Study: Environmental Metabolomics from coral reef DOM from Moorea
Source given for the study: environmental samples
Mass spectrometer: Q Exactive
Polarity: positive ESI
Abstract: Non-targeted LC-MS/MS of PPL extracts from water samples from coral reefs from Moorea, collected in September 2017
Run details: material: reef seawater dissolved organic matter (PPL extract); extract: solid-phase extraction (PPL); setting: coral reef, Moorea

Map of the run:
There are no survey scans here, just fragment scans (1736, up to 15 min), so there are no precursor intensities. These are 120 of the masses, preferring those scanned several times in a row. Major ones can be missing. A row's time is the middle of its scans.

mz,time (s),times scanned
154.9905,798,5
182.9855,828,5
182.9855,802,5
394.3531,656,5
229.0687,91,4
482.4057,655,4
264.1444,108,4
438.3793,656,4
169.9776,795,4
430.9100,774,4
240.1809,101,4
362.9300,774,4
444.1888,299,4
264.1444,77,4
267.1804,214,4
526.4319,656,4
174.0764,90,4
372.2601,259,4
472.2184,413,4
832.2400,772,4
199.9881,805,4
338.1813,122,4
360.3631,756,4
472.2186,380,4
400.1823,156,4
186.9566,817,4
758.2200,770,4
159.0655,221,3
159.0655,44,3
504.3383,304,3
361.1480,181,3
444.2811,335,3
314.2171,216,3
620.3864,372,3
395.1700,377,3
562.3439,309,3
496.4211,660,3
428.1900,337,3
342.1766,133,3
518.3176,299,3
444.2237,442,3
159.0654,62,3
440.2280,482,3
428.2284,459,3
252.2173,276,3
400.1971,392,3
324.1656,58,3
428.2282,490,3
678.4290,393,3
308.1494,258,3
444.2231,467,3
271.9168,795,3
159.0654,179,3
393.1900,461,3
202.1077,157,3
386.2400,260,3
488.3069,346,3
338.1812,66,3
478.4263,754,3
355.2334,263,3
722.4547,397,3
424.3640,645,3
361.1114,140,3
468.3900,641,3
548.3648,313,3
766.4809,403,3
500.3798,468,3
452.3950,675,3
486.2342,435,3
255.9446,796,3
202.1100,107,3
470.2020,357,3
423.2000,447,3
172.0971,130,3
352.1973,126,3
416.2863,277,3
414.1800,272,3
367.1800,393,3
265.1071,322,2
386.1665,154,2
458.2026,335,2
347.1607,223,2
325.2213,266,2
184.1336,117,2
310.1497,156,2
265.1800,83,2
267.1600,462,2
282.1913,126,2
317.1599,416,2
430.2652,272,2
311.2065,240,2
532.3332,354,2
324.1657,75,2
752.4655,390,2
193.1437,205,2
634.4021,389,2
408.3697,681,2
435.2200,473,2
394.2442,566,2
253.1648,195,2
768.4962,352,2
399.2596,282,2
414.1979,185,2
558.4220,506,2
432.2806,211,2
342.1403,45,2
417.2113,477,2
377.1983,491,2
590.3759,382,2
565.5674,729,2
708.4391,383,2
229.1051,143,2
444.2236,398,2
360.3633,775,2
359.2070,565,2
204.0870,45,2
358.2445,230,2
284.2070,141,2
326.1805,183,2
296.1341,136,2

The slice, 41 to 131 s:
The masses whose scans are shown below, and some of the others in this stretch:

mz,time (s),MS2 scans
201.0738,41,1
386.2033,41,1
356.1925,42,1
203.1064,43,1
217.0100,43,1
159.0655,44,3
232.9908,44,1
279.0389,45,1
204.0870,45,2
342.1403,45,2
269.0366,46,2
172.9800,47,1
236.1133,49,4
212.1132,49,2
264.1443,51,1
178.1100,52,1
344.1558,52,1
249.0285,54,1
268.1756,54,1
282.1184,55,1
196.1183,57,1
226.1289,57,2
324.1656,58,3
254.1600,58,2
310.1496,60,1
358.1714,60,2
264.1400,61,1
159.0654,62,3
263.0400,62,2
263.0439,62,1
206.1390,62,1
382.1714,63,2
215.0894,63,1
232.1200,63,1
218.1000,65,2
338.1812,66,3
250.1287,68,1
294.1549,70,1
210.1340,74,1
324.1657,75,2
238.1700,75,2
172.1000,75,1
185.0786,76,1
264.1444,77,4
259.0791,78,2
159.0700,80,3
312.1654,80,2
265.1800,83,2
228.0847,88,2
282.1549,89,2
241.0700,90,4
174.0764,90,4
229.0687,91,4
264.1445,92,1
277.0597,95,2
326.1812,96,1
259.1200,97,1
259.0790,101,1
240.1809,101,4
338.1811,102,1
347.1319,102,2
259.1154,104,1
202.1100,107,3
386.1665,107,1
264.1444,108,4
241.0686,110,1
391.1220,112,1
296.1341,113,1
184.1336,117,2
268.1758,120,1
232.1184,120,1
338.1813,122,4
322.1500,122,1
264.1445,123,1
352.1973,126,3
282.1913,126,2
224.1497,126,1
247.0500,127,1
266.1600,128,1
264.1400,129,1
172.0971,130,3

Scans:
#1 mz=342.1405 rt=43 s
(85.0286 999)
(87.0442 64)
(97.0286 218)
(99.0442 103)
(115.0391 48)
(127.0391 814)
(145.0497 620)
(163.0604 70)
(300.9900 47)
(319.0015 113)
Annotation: C12H24NO10+; most likely C12H20O10 as [M+NH4]+. No structure assigned. Estimated probability 0.98.
Candidates for C12H20O10 [M+NH4]+, with the chance of each:
- bis-fructose 2',1:2,1'-dianhydride, OCC1OC2(COC3(CO2)OC(CO)C(O)C3O)C(O)C1O 11%
- OCC1OC(O)C(O)C(O)C1OC1OC2COC(C2O)C1O 10%
- OCC1OC2OCC3(OCC(O)C(O)C3O)OC2C(O)C1O 10%
- OCC1OC2OC3C(OC(CO)C(O)C3O)OC2C(O)C1O 10%
- OCC1OC2OCC3(OC(CO)C(O)C3O)OC2C(O)C1O 9%
- other 50%
Fragment ions:
- 85.0286 C4H5O2+
- 87.0442 C4H7O2+
- 97.0286 C5H5O2+
- 99.0442 C5H7O2+
- 115.0391 C5H7O3+
- 127.0391 C6H7O3+
- 145.0497 C6H9O4+
- 163.0604 C6H11O5+

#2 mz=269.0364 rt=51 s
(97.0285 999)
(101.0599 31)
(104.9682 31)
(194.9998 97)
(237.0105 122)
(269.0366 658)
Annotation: Mass differences fit CH4O to 237.0105. Ranked ion formulas (unconfirmed): C16H10ClO2+, score 0.55; C15H10O3P+, score 0.24.

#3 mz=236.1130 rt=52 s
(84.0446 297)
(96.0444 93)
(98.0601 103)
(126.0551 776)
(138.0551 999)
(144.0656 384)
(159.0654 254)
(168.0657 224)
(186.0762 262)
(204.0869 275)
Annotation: Likely Methyl 2-acetamido-2-deoxy-glucopyranoside, COC1OC(CO)C(O)C(O)C1NC(C)=O or a close isomer (C9H17NO6, [M+H]+). Estimated probability 0.82.
Candidates for C9H17NO6 [M+H]+, with the chance of each:
- Methyl 2-acetamido-2-deoxy-glucopyranoside, COC1OC(CO)C(O)C(O)C1NC(C)=O 29%
- COC1OC(CO)C(O)C(NC(C)=O)C1O 4%
- COC1OC(C(O)CO)C(O)C1NC(C)=O 3%
- other 64%
Fragment ions:
- 84.0446 C4H6NO+
- 96.0444 C5H6NO+
- 98.0601 C5H8NO+
- 126.0551 C6H8NO2+
- 138.0551 C7H8NO2+
- 144.0656 C6H10NO3+ loss of C3H8O3
- 159.0654 C7H11O4+ loss of C2H7NO2
- 168.0657 C8H10NO3+
- 186.0762 C8H12NO4+
- 204.0869 C8H14NO5+ loss of CH4O

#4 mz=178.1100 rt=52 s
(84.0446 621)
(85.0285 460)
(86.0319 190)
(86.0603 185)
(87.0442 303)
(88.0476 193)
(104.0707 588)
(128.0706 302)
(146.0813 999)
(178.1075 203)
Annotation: C7H16NO4+; most likely C7H15NO4 as [M+H]+. No structure assigned. Estimated probability 0.80.
Fragment ions:
- 84.0446 C4H6NO+
- 85.0285 C4H5O2+
- 86.0603 C4H8NO+ loss of C3H8O3
- 87.0442 C4H7O2+ loss of C3H9NO2
- 104.0707 C4H10NO2+ loss of C3H6O2
- 128.0706 C6H10NO2+
- 146.0813 C6H12NO3+ loss of CH4O
- 178.1075 precursor

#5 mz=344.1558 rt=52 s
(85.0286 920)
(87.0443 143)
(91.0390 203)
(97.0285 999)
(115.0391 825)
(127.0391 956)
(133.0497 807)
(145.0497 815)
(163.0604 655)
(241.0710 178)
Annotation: C12H26NO10+; most likely C12H22O10 as [M+NH4]+. No structure assigned. Estimated probability 1.00.
Fragment ions:
- 85.0286 C4H5O2+
- 87.0443 C4H7O2+
- 91.0390 C3H7O3+
- 97.0285 C5H5O2+
- 115.0391 C5H7O3+
- 127.0391 C6H7O3+
- 133.0497 C5H9O4+
- 145.0497 C6H9O4+
- 163.0604 C6H11O5+
- 241.0710 C11H13O6+

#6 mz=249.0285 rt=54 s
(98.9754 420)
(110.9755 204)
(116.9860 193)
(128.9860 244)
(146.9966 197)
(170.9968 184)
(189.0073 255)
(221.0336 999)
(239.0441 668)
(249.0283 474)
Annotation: Likely calcium adduct ion: CaC7H13O7+. Estimated probability 0.84.

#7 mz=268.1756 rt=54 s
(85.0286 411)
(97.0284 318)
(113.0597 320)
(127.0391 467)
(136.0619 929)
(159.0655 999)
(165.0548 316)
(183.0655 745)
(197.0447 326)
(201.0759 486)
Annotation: Low-mass fragments fit 136.0619 C5H6N5+.

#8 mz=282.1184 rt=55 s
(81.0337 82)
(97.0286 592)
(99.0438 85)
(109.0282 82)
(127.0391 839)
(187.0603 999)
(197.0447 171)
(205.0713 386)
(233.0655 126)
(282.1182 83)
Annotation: C10H20NO8+; most likely C10H16O8 as [M+NH4]+. No structure assigned. Estimated probability 0.99.
Fragment ions:
- 81.0337 C5H5O+
- 97.0286 C5H5O2+
- 99.0438 C5H7O2+
- 109.0282 C6H5O2+
- 127.0391 C6H7O3+
- 187.0603 C8H11O5+
- 197.0447 C9H9O5+
- 205.0713 C8H13O6+ loss of C2H7NO2
- 233.0655 C9H13O7+
- 282.1182 precursor

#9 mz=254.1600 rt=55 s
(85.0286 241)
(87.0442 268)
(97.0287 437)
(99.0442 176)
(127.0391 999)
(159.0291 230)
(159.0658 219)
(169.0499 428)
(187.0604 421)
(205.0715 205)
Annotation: No confident match or formula.

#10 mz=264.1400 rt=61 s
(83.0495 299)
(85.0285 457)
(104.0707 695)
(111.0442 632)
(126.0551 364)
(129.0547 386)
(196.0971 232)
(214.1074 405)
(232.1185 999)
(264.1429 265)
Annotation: Low-mass fragments fit 83.0495 C5H7O+.

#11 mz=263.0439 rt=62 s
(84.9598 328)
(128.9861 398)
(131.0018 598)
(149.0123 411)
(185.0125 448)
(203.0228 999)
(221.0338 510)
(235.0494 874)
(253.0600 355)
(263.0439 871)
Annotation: Likely metal adduct ion. Estimated probability 0.86.

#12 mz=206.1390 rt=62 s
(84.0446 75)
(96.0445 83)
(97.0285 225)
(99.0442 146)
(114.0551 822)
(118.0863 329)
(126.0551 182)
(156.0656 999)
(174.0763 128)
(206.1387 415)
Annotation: The ion is C9H20NO4+. Some main peaks are unassigned, so the spectrum may be mixed.

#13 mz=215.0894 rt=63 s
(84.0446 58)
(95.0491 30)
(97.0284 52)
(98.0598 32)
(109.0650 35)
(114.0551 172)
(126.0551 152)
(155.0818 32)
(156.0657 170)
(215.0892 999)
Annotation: Ion formula probably C8H16NaO5+. This scan alone may not settle the call.

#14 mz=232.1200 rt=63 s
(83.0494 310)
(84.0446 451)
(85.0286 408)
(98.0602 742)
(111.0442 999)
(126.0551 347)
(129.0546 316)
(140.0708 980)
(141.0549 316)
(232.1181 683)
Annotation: Low-mass fragments fit 141.0549 C7H9O3+, 140.0708 C7H10NO2+, 126.0551 C6H8NO2+, 111.0442 C6H7O2+, 98.0602 C5H8NO+, 85.0286 C4H5O2+, 84.0446 C4H6NO+, 83.0494 C5H7O+.

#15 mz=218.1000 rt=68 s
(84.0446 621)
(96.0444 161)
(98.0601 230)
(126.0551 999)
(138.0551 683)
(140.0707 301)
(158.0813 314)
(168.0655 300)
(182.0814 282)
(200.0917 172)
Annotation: C9H16NO5+; most likely C9H15NO5 as [M+H]+. No structure assigned. Estimated probability 0.77.
Fragment ions:
- 84.0446 C4H6NO+
- 96.0444 C5H6NO+
- 98.0601 C5H8NO+
- 126.0551 C6H8NO2+ loss of C3H8O3
- 138.0551 C7H8NO2+
- 140.0707 C7H10NO2+ loss of C2H6O3
- 158.0813 C7H12NO3+ loss of C2H4O2
- 168.0655 C8H10NO3+
- 182.0814 C9H12NO3+ loss of 2 H2O
- 200.0917 C9H14NO4+ loss of H2O

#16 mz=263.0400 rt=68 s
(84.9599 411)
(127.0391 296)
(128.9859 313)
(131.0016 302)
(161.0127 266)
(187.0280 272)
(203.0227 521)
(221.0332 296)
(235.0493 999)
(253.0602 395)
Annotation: Low-mass fragments fit 127.0391 C6H7O3+.

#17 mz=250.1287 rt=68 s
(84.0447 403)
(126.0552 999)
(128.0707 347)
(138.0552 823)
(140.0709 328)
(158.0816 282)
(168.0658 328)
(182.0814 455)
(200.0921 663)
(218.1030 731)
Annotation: C10H20NO6+; most likely C10H19NO6 as [M+H]+. No structure assigned. Estimated probability 0.96.
Fragment ions:
- 84.0447 C4H6NO+
- 126.0552 C6H8NO2+
- 128.0707 C6H10NO2+
- 138.0552 C7H8NO2+
- 140.0709 C7H10NO2+
- 158.0816 C7H12NO3+ loss of C3H8O3
- 168.0658 C8H10NO3+
- 182.0814 C9H12NO3+
- 200.0921 C9H14NO4+
- 218.1030 C9H16NO5+ loss of CH4O

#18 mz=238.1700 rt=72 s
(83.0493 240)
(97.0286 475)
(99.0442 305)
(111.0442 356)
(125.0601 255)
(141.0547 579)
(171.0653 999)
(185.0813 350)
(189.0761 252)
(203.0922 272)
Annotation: Unassigned.

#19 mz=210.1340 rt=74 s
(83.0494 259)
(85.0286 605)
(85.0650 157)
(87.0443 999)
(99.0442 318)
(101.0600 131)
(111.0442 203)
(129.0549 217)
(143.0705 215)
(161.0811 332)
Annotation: C8H20NO5+; most likely C8H16O5 as [M+NH4]+. No structure assigned. Estimated probability 0.97.
Fragment ions:
- 83.0494 C5H7O+
- 85.0286 C4H5O2+
- 85.0650 C5H9O+
- 87.0443 C4H7O2+
- 99.0442 C5H7O2+
- 101.0600 C5H9O2+
- 111.0442 C6H7O2+
- 129.0549 C6H9O3+
- 143.0705 C7H11O3+
- 161.0811 C7H13O4+

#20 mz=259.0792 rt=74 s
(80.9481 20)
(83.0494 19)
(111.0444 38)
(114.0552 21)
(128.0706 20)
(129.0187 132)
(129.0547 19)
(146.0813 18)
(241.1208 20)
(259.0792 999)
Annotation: Ion formula probably C9H16NaO7+. Another ion of the same compound would help confirm this. Estimated probability 0.82.
Fragment ions:
- 83.0494 C5H7O+
- 111.0444 C6H7O2+
- 129.0187 C5H5O4+
- 129.0547 C6H9O3+
- 259.0792 precursor

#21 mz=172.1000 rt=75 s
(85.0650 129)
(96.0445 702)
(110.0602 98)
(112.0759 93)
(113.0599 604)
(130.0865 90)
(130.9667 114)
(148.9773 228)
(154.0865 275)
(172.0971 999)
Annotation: Not annotated.

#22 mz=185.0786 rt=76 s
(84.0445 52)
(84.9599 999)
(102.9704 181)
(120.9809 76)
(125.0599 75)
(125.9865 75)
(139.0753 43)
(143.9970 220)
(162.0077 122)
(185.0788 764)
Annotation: Ion formula probably C7H14NaO4+. This spectrum alone may not be enough to confirm it. Some main peaks are unassigned, so the spectrum may be mixed.

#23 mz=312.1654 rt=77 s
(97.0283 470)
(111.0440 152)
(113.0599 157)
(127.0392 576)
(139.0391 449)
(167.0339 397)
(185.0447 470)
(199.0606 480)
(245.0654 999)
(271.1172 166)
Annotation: The ion is C12H26NO8+. Another ion of the same compound would help confirm this. Estimated probability 0.90.
Fragment ions:
- 97.0283 C5H5O2+
- 111.0440 C6H7O2+
- 113.0599 C6H9O2+
- 127.0392 C6H7O3+
- 139.0391 C7H7O3+
- 167.0339 C8H7O4+
- 199.0606 C9H11O5+

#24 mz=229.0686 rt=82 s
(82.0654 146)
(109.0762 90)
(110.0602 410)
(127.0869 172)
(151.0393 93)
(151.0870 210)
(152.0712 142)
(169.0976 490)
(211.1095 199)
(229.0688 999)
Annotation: Ion formula probably C8H14NaO6+. Some main peaks are unassigned, so the spectrum may be mixed.

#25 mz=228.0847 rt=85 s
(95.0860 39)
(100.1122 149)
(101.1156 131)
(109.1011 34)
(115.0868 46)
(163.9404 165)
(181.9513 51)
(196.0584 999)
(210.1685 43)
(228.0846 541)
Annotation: C8H15NNaO5+; most likely C8H15NO5 as [M+Na]+. No structure assigned. Estimated probability 0.71.
Candidates for C8H15NO5 [M+Na]+, with the chance of each:
- COC1OC(CO)C(O)C1NC(C)=O 5%
- N-(4,5-dihydroxy-6-methoxyoxan-3-yl)acetamide, COC1OCC(NC(C)=O)C(O)C1O 5%
- other 90%
Fragment ions:
- 100.1122 C6H14N+
- 196.0584 C7H11NNaO4+ loss of CH4O
- 228.0846 precursor

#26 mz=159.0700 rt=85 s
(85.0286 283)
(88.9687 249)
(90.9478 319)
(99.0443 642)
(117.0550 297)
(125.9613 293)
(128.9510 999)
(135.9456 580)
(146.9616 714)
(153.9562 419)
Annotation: Likely inorganic or metal-containing ion. This scan alone may not settle the call. Estimated probability 0.78.

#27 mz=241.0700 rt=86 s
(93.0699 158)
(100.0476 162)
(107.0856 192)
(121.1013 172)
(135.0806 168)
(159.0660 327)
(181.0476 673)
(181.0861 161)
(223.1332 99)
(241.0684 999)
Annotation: Likely triacetin, CC(=O)OCC(COC(C)=O)OC(C)=O or a close isomer (C9H14O6, [M+Na]+). Estimated probability 0.80.
Candidates for C9H14O6 [M+Na]+, with the chance of each:
- triacetin, CC(=O)OCC(COC(C)=O)OC(C)=O 33%
- other 67%
Fragment ions:
- 93.0699 C7H9+
- 159.0660 C7H11O4+ loss of C2H3NaO2
- 181.0476 C7H10NaO4+ loss of C2H4O2
- 241.0684 precursor

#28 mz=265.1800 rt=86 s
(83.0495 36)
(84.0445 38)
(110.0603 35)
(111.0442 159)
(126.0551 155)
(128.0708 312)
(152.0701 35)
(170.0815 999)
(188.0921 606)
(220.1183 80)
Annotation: Low-mass fragments fit 111.0442 C6H7O2+.

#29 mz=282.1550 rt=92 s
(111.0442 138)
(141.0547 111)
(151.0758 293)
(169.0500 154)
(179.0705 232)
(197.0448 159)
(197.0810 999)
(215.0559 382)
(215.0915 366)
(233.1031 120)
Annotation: Ion formula probably C11H24NO7+. Estimated probability 0.76.
Fragment ions:
- 111.0442 C6H7O2+
- 141.0547 C7H9O3+
- 151.0758 C9H11O2+
- 169.0500 C8H9O4+
- 179.0705 C10H11O3+
- 197.0810 C10H13O4+
- 215.0915 C10H15O5+
- 233.1031 C10H17O6+

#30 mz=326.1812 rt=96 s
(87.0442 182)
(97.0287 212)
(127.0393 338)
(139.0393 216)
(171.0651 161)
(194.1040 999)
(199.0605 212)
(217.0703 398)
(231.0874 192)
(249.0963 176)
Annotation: Ion formula probably C13H28NO8+. Another ion of the same compound would help confirm this. Estimated probability 0.62.
Fragment ions:
- 87.0442 C4H7O2+
- 97.0287 C5H5O2+
- 127.0393 C6H7O3+
- 139.0393 C7H7O3+
- 171.0651 C8H11O4+
- 231.0874 C10H15O6+
- 249.0963 C10H17O7+

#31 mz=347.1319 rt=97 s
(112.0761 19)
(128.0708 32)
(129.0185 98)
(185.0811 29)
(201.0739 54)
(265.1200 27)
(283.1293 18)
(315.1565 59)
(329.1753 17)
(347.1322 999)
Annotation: C13H24NaO9+; most likely C13H24O9 as [M+Na]+. No structure assigned. Estimated probability 0.95.
Fragment ions:
- 129.0185 C5H5O4+
- 185.0811 C9H13O4+
- 201.0739 C7H14NaO5+
- 347.1322 precursor

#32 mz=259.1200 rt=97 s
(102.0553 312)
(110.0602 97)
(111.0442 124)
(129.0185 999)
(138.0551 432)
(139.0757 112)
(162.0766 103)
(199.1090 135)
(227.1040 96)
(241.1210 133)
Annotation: Low-mass fragments fit 138.0551 C7H8NO2+, 111.0442 C6H7O2+, 110.0602 C6H8NO+, 102.0553 C4H8NO2+.

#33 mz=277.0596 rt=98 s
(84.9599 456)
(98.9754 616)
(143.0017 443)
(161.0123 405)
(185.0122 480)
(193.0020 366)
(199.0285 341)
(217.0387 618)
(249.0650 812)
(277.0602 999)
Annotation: Likely calcium adduct ion: CaC9H17O7+. Estimated probability 0.88.

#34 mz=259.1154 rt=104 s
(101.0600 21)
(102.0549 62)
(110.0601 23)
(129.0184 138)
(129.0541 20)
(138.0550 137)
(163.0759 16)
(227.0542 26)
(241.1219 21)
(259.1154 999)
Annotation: Ion formula probably C10H20NaO6+. Another ion of the same compound would help confirm this.

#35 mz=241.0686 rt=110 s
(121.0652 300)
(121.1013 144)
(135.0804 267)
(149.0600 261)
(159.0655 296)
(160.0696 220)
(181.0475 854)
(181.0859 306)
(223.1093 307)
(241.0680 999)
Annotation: Ion formula probably C9H14NaO6+. Estimated probability 0.85.
Candidates for C9H14O6 [M+Na]+, with the chance of each:
- triacetin, CC(=O)OCC(COC(C)=O)OC(C)=O 21%
- 3-acetyloxy-2-(acetyloxymethyl)-2-methylpropanoic acid, CC(=O)OCC(C)(COC(C)=O)C(=O)O 5%
- other 74%
Fragment ions:
- 121.0652 C8H9O+
- 149.0600 C9H9O2+
- 159.0655 C7H11O4+ loss of C2H3NaO2
- 181.0475 C7H10NaO4+ loss of C2H4O2
- 241.0680 precursor

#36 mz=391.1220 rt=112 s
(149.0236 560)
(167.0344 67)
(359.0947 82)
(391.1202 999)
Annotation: C14H24NaO11+; most likely C14H24O11 as [M+Na]+. No structure assigned. Another ion of the same compound would help confirm this. Estimated probability 0.89.
Fragment ions:
- 149.0236 C8H5O3+
- 167.0344 C8H7O4+
- 359.0947 C13H20NaO10+ loss of CH4O
- 391.1202 precursor

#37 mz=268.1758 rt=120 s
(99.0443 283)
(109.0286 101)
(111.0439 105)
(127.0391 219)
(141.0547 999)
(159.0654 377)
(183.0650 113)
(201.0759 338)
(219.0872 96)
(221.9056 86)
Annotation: C11H26NO6+; most likely C11H22O6 as [M+NH4]+. No structure assigned. This scan alone may not settle the call. Estimated probability 0.91.
Candidates for C11H22O6 [M+NH4]+, with the chance of each:
- COC1C(CO)OC(OC(C)C)C(OC)C1O (in silico) 7%
- 2-(hydroxymethyl)-4,5-dimethoxy-6-propan-2-yloxyoxan-3-ol, COC1C(OC(C)C)OC(CO)C(O)C1OC 4%
- other 89%
Fragment ions:
- 99.0443 C5H7O2+
- 109.0286 C6H5O2+
- 111.0439 C6H7O2+
- 127.0391 C6H7O3+
- 141.0547 C7H9O3+

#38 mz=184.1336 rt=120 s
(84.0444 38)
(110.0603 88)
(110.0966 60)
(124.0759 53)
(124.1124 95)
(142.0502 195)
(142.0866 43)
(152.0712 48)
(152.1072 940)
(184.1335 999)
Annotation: The ion is C10H18NO2+. Estimated probability 1.00.
Fragment ions:
- 84.0444 C4H6NO+
- 110.0603 C6H8NO+ loss of C4H10O
- 110.0966 C7H12N+ loss of C3H6O2
- 124.0759 C7H10NO+ loss of C3H8O
- 124.1124 C8H14N+ loss of C2H4O2
- 142.0866 C7H12NO2+ loss of C3H6
- 152.1072 C9H14NO+ loss of CH4O
- 184.1335 precursor

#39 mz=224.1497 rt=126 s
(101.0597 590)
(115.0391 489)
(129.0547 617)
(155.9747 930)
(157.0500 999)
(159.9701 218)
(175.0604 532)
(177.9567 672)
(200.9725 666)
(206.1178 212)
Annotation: Likely inorganic or metal-containing ion. This scan alone may not settle the call. Estimated probability 0.78.

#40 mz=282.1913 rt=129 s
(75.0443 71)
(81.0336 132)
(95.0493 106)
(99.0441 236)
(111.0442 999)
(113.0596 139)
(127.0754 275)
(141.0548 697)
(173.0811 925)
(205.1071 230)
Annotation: Low-mass fragments fit 81.0336 C5H5O+, 75.0443 C3H7O2+.

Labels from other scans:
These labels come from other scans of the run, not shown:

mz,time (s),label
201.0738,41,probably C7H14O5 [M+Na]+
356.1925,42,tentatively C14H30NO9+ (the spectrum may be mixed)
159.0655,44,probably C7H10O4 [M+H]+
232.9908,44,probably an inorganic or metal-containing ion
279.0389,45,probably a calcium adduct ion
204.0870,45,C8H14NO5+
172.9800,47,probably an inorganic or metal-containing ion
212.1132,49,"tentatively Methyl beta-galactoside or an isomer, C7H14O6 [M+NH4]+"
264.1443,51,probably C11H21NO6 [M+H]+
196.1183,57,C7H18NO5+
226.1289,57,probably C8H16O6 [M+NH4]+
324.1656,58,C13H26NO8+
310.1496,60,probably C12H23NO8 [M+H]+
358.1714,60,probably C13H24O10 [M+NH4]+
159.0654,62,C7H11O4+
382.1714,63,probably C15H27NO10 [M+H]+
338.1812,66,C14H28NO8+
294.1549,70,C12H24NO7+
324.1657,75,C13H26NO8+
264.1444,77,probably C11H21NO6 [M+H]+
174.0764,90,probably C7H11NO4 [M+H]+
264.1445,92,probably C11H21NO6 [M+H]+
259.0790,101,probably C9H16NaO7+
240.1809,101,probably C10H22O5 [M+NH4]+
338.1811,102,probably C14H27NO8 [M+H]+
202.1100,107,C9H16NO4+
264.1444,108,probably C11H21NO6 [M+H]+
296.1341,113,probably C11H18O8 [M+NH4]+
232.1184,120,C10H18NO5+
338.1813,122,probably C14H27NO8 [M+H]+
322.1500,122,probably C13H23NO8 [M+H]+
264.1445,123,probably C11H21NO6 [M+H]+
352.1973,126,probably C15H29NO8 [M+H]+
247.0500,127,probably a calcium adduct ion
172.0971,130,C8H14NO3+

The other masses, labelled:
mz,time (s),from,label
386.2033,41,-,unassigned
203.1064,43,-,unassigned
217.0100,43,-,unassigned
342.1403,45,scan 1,probably C12H20O10 [M+NH4]+
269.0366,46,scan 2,unassigned
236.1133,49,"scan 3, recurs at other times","likely Methyl 2-acetamido-2-deoxy-glucopyranoside or an isomer, C9H17NO6 [M+H]+ (perhaps background, or a peak's tail)"
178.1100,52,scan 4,probably C7H15NO4 [M+H]+
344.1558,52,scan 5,probably C12H22O10 [M+NH4]+
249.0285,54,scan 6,probably a calcium adduct ion
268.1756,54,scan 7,unassigned
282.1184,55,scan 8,probably C10H16O8 [M+NH4]+
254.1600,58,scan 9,unassigned
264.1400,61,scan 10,unassigned
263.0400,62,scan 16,unassigned
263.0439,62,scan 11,probably a metal adduct ion
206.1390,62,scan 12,probably C9H20NO4+ (the spectrum may be mixed)
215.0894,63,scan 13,tentatively C8H16NaO5+
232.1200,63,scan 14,unassigned
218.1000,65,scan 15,probably C9H15NO5 [M+H]+
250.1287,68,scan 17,probably C10H19NO6 [M+H]+
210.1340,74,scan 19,probably C8H16O5 [M+NH4]+
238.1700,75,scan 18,unassigned
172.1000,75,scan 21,unassigned
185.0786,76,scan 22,tentatively C7H14NaO4+ (the spectrum may be mixed)
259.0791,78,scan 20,tentatively C9H16NaO7+
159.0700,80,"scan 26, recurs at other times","probably an inorganic or metal-containing ion (perhaps background, or a peak's tail)"
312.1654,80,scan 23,probably C12H26NO8+
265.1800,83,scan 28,unassigned
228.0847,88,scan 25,probably C8H15NO5 [M+Na]+
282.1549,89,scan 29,tentatively C11H24NO7+
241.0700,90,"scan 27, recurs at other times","likely triacetin or an isomer, C9H14O6 [M+Na]+ (perhaps background, or a peak's tail)"
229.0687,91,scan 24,tentatively C8H14NaO6+ (the spectrum may be mixed)
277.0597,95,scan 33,probably a calcium adduct ion
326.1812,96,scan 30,tentatively C13H28NO8+
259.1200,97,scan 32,unassigned
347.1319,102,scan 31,probably C13H24O9 [M+Na]+
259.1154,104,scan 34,tentatively C10H20NaO6+
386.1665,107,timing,probably [M+NH4]+ of the molecule that gives 391.1220 (C14H24O11)
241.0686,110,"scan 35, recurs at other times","tentatively C9H14NaO6+ (perhaps background, or a peak's tail)"
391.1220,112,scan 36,probably C14H24O11 [M+Na]+
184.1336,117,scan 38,C10H18NO2+
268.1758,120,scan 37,probably C11H22O6 [M+NH4]+
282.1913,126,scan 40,unassigned
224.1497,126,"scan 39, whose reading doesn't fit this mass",unassigned
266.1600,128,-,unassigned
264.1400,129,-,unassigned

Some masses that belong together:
- At 112 s, 2 masses probably come from one molecule, C14H24O11: 391.1220 [M+Na]+ and 386.1665 [M+NH4]+.